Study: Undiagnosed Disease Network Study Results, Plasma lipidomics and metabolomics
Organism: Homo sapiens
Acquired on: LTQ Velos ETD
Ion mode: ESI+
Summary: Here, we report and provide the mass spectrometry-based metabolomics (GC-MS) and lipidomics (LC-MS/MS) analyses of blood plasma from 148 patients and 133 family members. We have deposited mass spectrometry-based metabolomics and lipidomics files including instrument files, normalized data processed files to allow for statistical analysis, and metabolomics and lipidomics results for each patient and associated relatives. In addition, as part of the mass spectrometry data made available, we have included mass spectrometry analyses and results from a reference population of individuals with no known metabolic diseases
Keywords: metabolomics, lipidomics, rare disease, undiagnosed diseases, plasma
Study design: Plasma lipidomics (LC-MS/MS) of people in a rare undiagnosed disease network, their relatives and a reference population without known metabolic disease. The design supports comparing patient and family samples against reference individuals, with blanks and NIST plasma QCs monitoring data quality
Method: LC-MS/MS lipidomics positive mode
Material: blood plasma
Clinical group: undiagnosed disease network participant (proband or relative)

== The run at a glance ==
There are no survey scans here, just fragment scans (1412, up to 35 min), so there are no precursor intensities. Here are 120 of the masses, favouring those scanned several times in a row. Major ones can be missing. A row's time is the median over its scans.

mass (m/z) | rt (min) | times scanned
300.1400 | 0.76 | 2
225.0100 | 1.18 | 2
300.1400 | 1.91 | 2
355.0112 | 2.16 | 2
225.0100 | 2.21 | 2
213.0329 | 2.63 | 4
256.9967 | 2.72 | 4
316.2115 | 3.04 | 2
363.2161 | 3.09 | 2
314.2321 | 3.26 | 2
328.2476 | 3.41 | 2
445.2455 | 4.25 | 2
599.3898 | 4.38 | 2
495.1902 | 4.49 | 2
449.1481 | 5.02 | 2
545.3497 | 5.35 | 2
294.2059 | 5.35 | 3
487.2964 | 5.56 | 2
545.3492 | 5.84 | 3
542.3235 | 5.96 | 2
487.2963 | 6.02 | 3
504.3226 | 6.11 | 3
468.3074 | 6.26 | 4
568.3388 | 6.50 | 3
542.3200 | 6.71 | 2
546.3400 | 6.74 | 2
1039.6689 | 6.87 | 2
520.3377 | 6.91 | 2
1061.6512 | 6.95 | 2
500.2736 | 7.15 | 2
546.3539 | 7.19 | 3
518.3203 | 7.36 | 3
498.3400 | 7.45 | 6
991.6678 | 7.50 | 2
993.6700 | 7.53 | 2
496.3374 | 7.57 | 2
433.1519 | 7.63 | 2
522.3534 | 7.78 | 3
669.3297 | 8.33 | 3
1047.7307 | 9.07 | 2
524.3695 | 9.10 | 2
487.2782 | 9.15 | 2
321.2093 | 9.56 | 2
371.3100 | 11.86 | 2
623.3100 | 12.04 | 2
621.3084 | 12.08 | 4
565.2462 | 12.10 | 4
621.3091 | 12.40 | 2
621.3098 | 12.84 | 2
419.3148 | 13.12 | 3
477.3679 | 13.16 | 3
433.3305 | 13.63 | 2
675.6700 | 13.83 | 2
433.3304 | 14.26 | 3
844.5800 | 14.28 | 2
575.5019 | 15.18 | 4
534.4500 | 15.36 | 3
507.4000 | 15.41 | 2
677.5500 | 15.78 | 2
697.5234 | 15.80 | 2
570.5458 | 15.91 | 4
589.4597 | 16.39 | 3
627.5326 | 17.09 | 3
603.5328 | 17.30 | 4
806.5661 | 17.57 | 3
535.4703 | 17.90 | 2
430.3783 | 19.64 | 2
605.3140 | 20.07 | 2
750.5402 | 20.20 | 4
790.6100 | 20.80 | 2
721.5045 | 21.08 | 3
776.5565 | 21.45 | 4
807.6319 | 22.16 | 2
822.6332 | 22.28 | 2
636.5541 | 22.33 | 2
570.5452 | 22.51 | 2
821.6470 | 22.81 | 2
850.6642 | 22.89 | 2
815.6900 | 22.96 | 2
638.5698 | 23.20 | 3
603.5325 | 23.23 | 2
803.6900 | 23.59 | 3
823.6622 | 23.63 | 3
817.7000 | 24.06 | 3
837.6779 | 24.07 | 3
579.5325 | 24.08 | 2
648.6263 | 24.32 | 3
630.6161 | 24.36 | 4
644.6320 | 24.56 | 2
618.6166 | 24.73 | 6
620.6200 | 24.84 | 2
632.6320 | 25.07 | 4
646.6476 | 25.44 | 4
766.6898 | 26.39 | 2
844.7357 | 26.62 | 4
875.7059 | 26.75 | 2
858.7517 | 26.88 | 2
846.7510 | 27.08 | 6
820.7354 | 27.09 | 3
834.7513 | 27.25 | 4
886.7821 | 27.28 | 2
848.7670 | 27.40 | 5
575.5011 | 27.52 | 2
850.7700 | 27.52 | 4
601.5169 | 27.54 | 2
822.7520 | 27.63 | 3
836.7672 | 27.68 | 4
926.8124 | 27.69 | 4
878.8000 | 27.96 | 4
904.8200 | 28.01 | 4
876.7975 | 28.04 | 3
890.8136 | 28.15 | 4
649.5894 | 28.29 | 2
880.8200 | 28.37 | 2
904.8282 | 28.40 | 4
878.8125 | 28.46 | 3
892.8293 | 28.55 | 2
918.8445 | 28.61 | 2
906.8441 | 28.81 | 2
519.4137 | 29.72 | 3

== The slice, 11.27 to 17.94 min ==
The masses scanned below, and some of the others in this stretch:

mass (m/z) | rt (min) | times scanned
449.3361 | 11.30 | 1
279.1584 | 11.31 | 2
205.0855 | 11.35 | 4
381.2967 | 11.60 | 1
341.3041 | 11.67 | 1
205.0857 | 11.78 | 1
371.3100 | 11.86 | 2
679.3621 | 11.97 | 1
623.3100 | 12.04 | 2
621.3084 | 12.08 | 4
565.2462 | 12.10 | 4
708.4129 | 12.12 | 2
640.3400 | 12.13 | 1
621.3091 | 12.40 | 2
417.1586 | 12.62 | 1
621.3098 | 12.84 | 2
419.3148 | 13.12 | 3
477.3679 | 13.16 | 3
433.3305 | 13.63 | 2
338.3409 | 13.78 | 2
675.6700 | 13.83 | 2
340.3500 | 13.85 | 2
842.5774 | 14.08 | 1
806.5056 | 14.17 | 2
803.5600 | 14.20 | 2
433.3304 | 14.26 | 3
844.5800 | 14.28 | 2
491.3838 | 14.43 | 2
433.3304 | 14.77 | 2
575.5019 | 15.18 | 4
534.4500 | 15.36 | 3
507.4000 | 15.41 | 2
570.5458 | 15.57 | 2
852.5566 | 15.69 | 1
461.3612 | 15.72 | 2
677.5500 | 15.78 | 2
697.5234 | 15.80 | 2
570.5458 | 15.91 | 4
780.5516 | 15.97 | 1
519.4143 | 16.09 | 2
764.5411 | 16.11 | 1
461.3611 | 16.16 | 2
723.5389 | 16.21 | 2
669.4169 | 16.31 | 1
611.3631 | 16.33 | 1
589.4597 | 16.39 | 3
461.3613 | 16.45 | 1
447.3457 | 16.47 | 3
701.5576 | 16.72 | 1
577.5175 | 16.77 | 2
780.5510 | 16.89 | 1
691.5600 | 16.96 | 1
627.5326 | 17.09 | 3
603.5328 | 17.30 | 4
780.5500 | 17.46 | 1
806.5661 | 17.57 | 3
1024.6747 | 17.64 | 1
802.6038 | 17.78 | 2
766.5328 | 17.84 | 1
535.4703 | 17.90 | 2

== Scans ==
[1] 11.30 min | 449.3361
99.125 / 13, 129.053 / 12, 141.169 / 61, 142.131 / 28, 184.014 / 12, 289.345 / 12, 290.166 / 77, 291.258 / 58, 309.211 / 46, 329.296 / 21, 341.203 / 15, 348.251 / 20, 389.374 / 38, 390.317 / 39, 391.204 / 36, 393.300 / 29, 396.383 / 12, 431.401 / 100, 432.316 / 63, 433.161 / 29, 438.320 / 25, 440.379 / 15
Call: Best ion formula, uncertain: C26H45N2O4+. Some main peaks are unassigned, so the spectrum may be mixed.

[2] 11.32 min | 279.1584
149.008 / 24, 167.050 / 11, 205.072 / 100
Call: The ion is C16H23O4+. This scan alone may not settle the call. Some main peaks are unassigned, so the spectrum may be mixed.

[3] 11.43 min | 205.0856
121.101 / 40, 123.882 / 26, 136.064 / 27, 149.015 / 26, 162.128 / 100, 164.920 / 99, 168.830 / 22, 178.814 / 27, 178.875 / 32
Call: Best ion formula, uncertain: C12H13O3+. This scan alone may not settle the call.

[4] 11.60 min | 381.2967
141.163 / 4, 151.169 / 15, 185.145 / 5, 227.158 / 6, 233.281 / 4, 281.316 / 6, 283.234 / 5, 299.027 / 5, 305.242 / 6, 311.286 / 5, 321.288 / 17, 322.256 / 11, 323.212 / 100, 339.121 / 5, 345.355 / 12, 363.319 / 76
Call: Best ion formula, uncertain: C21H42NaO4+. This scan alone may not settle the call.

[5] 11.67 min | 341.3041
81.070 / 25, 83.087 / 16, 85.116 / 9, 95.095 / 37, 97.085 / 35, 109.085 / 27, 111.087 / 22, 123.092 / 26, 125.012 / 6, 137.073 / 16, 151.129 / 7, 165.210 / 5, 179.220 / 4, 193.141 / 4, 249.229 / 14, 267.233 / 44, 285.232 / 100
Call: The ion is C21H41O3+. This scan alone may not settle the call. Some main peaks are unassigned, so the spectrum may be mixed.

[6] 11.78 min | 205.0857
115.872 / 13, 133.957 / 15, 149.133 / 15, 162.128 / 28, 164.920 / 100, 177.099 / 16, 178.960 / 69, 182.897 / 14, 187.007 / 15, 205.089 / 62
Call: Reads as inorganic or metal-containing ion. This scan alone may not settle the call.

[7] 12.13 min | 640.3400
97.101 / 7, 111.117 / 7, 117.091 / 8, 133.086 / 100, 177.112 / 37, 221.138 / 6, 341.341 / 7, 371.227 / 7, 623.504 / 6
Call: Low-mass fragments fit 111.117 C8H15+, 97.101 C7H13+.

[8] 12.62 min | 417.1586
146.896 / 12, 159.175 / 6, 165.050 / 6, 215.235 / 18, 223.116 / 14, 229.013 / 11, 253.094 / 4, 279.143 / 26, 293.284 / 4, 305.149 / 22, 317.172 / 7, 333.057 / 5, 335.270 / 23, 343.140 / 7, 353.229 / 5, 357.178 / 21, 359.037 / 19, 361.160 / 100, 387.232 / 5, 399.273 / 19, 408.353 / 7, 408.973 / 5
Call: Best ion formula, uncertain: C19H31O6P2+. This scan alone may not settle the call. Some main peaks are unassigned, so the spectrum may be mixed.

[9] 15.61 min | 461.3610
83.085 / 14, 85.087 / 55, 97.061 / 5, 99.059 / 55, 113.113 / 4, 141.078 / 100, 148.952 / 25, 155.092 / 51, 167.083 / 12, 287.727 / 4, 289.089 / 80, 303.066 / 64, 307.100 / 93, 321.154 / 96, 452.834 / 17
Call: Best ion formula, uncertain: C29H49O4+. This scan alone may not settle the call. Some main peaks are unassigned, so the spectrum may be mixed.

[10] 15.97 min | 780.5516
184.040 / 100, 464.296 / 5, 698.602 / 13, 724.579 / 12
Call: Probably PC 36:5, C44H78NO8P, as [M+H]+.
Peak assignments:
m/z 184.040 C11H6NO2+

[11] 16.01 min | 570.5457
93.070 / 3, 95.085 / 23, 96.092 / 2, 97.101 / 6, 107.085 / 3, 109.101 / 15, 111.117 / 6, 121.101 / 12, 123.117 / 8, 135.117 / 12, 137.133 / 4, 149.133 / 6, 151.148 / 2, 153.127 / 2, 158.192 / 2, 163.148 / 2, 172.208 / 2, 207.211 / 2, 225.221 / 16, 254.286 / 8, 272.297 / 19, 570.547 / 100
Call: Low-mass fragments fit 163.148 C12H19+, 153.127 C10H17O+, 151.148 C11H19+, 149.133 C11H17+, 137.133 C10H17+, 135.117 C10H15+, 123.117 C9H15+, 121.101 C9H13+, 111.117 C8H15+, 109.101 C8H13+, 107.085 C8H11+, 97.101 C7H13+, 95.085 C7H11+, 93.070 C7H9+.

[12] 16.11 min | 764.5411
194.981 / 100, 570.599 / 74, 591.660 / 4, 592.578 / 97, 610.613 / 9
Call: Best ion formula, uncertain: C40H79NO10P+.

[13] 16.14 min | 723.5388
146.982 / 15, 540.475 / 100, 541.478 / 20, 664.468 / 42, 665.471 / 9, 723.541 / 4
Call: Tentatively the lipid SM 34:2;O2 (C39H77N2O6P, [M+Na]+).
Peak assignments:
m/z 723.541 C39H77N2NaO6P+ (precursor)
m/z 664.468 C36H68NNaO6P+ loss of C3H9N
m/z 146.982 C2H5NaO4P+

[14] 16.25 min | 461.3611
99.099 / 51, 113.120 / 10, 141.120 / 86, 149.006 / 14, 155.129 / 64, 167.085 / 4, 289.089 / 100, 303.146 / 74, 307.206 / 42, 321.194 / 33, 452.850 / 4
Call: Best ion formula, uncertain: C29H49O4+. This scan alone may not settle the call. Some main peaks are unassigned, so the spectrum may be mixed.

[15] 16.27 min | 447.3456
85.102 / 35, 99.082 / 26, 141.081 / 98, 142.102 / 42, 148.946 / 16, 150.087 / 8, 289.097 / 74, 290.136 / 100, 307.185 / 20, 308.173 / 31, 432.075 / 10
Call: Best ion formula, uncertain: C28H47O4+. This scan alone may not settle the call. Some main peaks are unassigned, so the spectrum may be mixed.

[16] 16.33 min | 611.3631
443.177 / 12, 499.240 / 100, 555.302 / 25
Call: Best ion formula, uncertain: C40H52O3P+. Likely class: Benzene and substituted derivatives.
Candidates for C40H51O3P [M+H]+, with the chance of each:
CC(C)(C)c1ccc(OP(Oc2ccc(-c3ccccc3)cc2)Oc2ccc(C(C)(C)C)cc2C(C)(C)C)c(C(C)(C)C)c1 (in silico): 10%
something else: 90%
Peak assignments:
m/z 555.302 C36H44O3P+ loss of C4H8
m/z 499.240 C32H36O3P+ loss of C8H16
m/z 443.177 C28H28O3P+ loss of C12H24

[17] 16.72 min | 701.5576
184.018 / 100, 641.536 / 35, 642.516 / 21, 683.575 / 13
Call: Best ion formula, uncertain: C39H78N2O6P+. This scan alone may not settle the call.

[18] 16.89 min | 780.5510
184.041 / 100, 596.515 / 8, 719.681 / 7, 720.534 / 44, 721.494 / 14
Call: The ion is C44H79NO8P+.

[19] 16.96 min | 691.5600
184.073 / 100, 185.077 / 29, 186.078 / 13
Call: Reads as inorganic or metal-containing ion. This scan alone may not settle the call.

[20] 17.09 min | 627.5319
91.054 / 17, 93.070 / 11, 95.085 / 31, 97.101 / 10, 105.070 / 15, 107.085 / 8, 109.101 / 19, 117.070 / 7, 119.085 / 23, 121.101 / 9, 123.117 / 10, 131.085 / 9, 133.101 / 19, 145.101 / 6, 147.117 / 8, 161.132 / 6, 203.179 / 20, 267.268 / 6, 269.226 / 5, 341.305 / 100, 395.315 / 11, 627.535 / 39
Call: Best ion formula, uncertain: C41H71O4+.
Peak assignments:
m/z 627.535 C41H71O4+ (precursor)
m/z 395.315 C24H43O4+
m/z 341.305 C21H41O3+
m/z 269.226 C20H29+
m/z 267.268 C18H35O+
m/z 203.179 C15H23+
m/z 161.132 C12H17+
m/z 147.117 C11H15+
m/z 145.101 C11H13+
m/z 133.101 C10H13+
m/z 131.085 C10H11+
m/z 123.117 C9H15+
m/z 121.101 C9H13+
m/z 119.085 C9H11+
m/z 117.070 C9H9+
m/z 109.101 C8H13+
m/z 107.085 C8H11+
m/z 105.070 C8H9+
m/z 97.101 C7H13+
m/z 95.085 C7H11+
m/z 93.070 C7H9+
m/z 91.054 C7H7+

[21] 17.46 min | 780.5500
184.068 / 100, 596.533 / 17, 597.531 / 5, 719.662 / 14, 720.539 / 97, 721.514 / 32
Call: Best ion formula, uncertain: C44H79NO8P+.

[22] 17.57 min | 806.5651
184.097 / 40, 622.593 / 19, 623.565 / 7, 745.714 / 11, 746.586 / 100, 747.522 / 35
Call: C46H81NO8P+; most likely C46H80NO8P as [M+H]+. No structure assigned. Likely class: Glycerophospholipids. This scan alone may not settle the call.
Peak assignments:
m/z 747.522 C43H74NO7P+•
m/z 622.593 C43H76NO+ loss of C3H5O7P
m/z 184.097 C9H14NO3+

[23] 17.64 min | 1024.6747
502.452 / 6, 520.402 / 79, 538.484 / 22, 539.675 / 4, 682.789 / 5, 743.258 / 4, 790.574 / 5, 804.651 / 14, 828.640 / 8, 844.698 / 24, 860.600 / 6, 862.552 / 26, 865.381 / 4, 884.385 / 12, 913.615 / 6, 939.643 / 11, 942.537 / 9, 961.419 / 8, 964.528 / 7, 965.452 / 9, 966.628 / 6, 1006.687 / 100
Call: Best ion formula, uncertain: C52H98NO18+. This scan alone may not settle the call. Some main peaks are unassigned, so the spectrum may be mixed.

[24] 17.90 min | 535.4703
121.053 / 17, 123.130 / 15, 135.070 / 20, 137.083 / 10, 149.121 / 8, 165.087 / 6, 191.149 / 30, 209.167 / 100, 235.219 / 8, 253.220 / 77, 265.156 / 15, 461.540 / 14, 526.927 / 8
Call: The ion is C34H63O4+. This scan alone may not settle the call. Some main peaks are unassigned, so the spectrum may be mixed.

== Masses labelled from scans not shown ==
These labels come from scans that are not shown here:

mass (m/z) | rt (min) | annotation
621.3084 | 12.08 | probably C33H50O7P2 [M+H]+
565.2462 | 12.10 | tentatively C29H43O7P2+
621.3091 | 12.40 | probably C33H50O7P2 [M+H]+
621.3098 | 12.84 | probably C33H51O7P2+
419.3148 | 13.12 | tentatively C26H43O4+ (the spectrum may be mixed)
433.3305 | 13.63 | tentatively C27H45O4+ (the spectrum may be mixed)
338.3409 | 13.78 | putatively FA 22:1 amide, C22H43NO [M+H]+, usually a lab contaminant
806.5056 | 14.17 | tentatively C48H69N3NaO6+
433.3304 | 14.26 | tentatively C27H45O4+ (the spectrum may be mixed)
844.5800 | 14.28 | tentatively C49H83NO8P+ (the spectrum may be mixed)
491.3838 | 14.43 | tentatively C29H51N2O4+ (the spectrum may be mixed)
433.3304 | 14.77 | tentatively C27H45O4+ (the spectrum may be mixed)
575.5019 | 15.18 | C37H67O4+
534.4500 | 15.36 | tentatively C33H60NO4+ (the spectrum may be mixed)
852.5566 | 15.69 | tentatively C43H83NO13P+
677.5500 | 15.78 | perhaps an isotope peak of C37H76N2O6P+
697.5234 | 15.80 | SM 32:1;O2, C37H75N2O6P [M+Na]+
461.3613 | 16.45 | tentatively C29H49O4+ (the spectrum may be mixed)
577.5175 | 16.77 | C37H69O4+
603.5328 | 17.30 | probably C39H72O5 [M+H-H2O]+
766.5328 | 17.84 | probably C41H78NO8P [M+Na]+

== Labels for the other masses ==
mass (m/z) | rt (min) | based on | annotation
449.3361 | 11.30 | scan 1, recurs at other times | tentatively C26H45N2O4+ (the spectrum may be mixed) (perhaps background, or a peak's tail)
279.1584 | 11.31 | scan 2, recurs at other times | probably C16H23O4+ (the spectrum may be mixed) (perhaps background, or a peak's tail)
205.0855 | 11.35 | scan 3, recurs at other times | tentatively C12H13O3+ (perhaps background, or a peak's tail)
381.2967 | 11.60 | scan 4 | tentatively C21H42NaO4+
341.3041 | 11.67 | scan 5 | probably C21H41O3+ (the spectrum may be mixed)
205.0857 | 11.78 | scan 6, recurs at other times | probably an inorganic or metal-containing ion (perhaps background, or a peak's tail)
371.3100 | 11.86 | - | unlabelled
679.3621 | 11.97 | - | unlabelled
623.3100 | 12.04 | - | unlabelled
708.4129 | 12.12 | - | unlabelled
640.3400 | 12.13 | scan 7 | unlabelled
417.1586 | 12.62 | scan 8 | tentatively C19H31O6P2+ (the spectrum may be mixed)
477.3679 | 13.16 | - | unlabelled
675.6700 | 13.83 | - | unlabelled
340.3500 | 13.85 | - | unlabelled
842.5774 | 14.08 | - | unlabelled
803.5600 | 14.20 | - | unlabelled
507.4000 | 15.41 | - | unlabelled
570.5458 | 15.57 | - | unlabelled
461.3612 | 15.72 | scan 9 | tentatively C29H49O4+ (the spectrum may be mixed)
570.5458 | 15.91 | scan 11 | unlabelled
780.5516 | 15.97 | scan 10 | likely PC 36:5, C44H78NO8P [M+H]+
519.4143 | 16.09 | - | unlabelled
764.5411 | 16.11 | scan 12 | tentatively C40H79NO10P+
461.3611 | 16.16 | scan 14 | tentatively C29H49O4+ (the spectrum may be mixed)
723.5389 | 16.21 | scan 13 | tentatively SM 34:2;O2, C39H77N2O6P [M+Na]+
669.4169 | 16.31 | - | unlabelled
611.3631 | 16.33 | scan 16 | tentatively C40H52O3P+
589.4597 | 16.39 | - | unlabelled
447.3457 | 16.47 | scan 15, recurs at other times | tentatively C28H47O4+ (the spectrum may be mixed) (perhaps background, or a peak's tail)
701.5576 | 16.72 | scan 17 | tentatively C39H78N2O6P+
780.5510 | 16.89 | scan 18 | probably C44H79NO8P+
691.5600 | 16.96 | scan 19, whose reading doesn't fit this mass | unlabelled
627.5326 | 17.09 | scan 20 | tentatively C41H71O4+
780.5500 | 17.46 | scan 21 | tentatively C44H79NO8P+
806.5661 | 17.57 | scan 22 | probably C46H80NO8P [M+H]+
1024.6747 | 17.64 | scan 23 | tentatively C52H98NO18+ (the spectrum may be mixed)
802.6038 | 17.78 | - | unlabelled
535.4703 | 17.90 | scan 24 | probably C34H63O4+ (the spectrum may be mixed)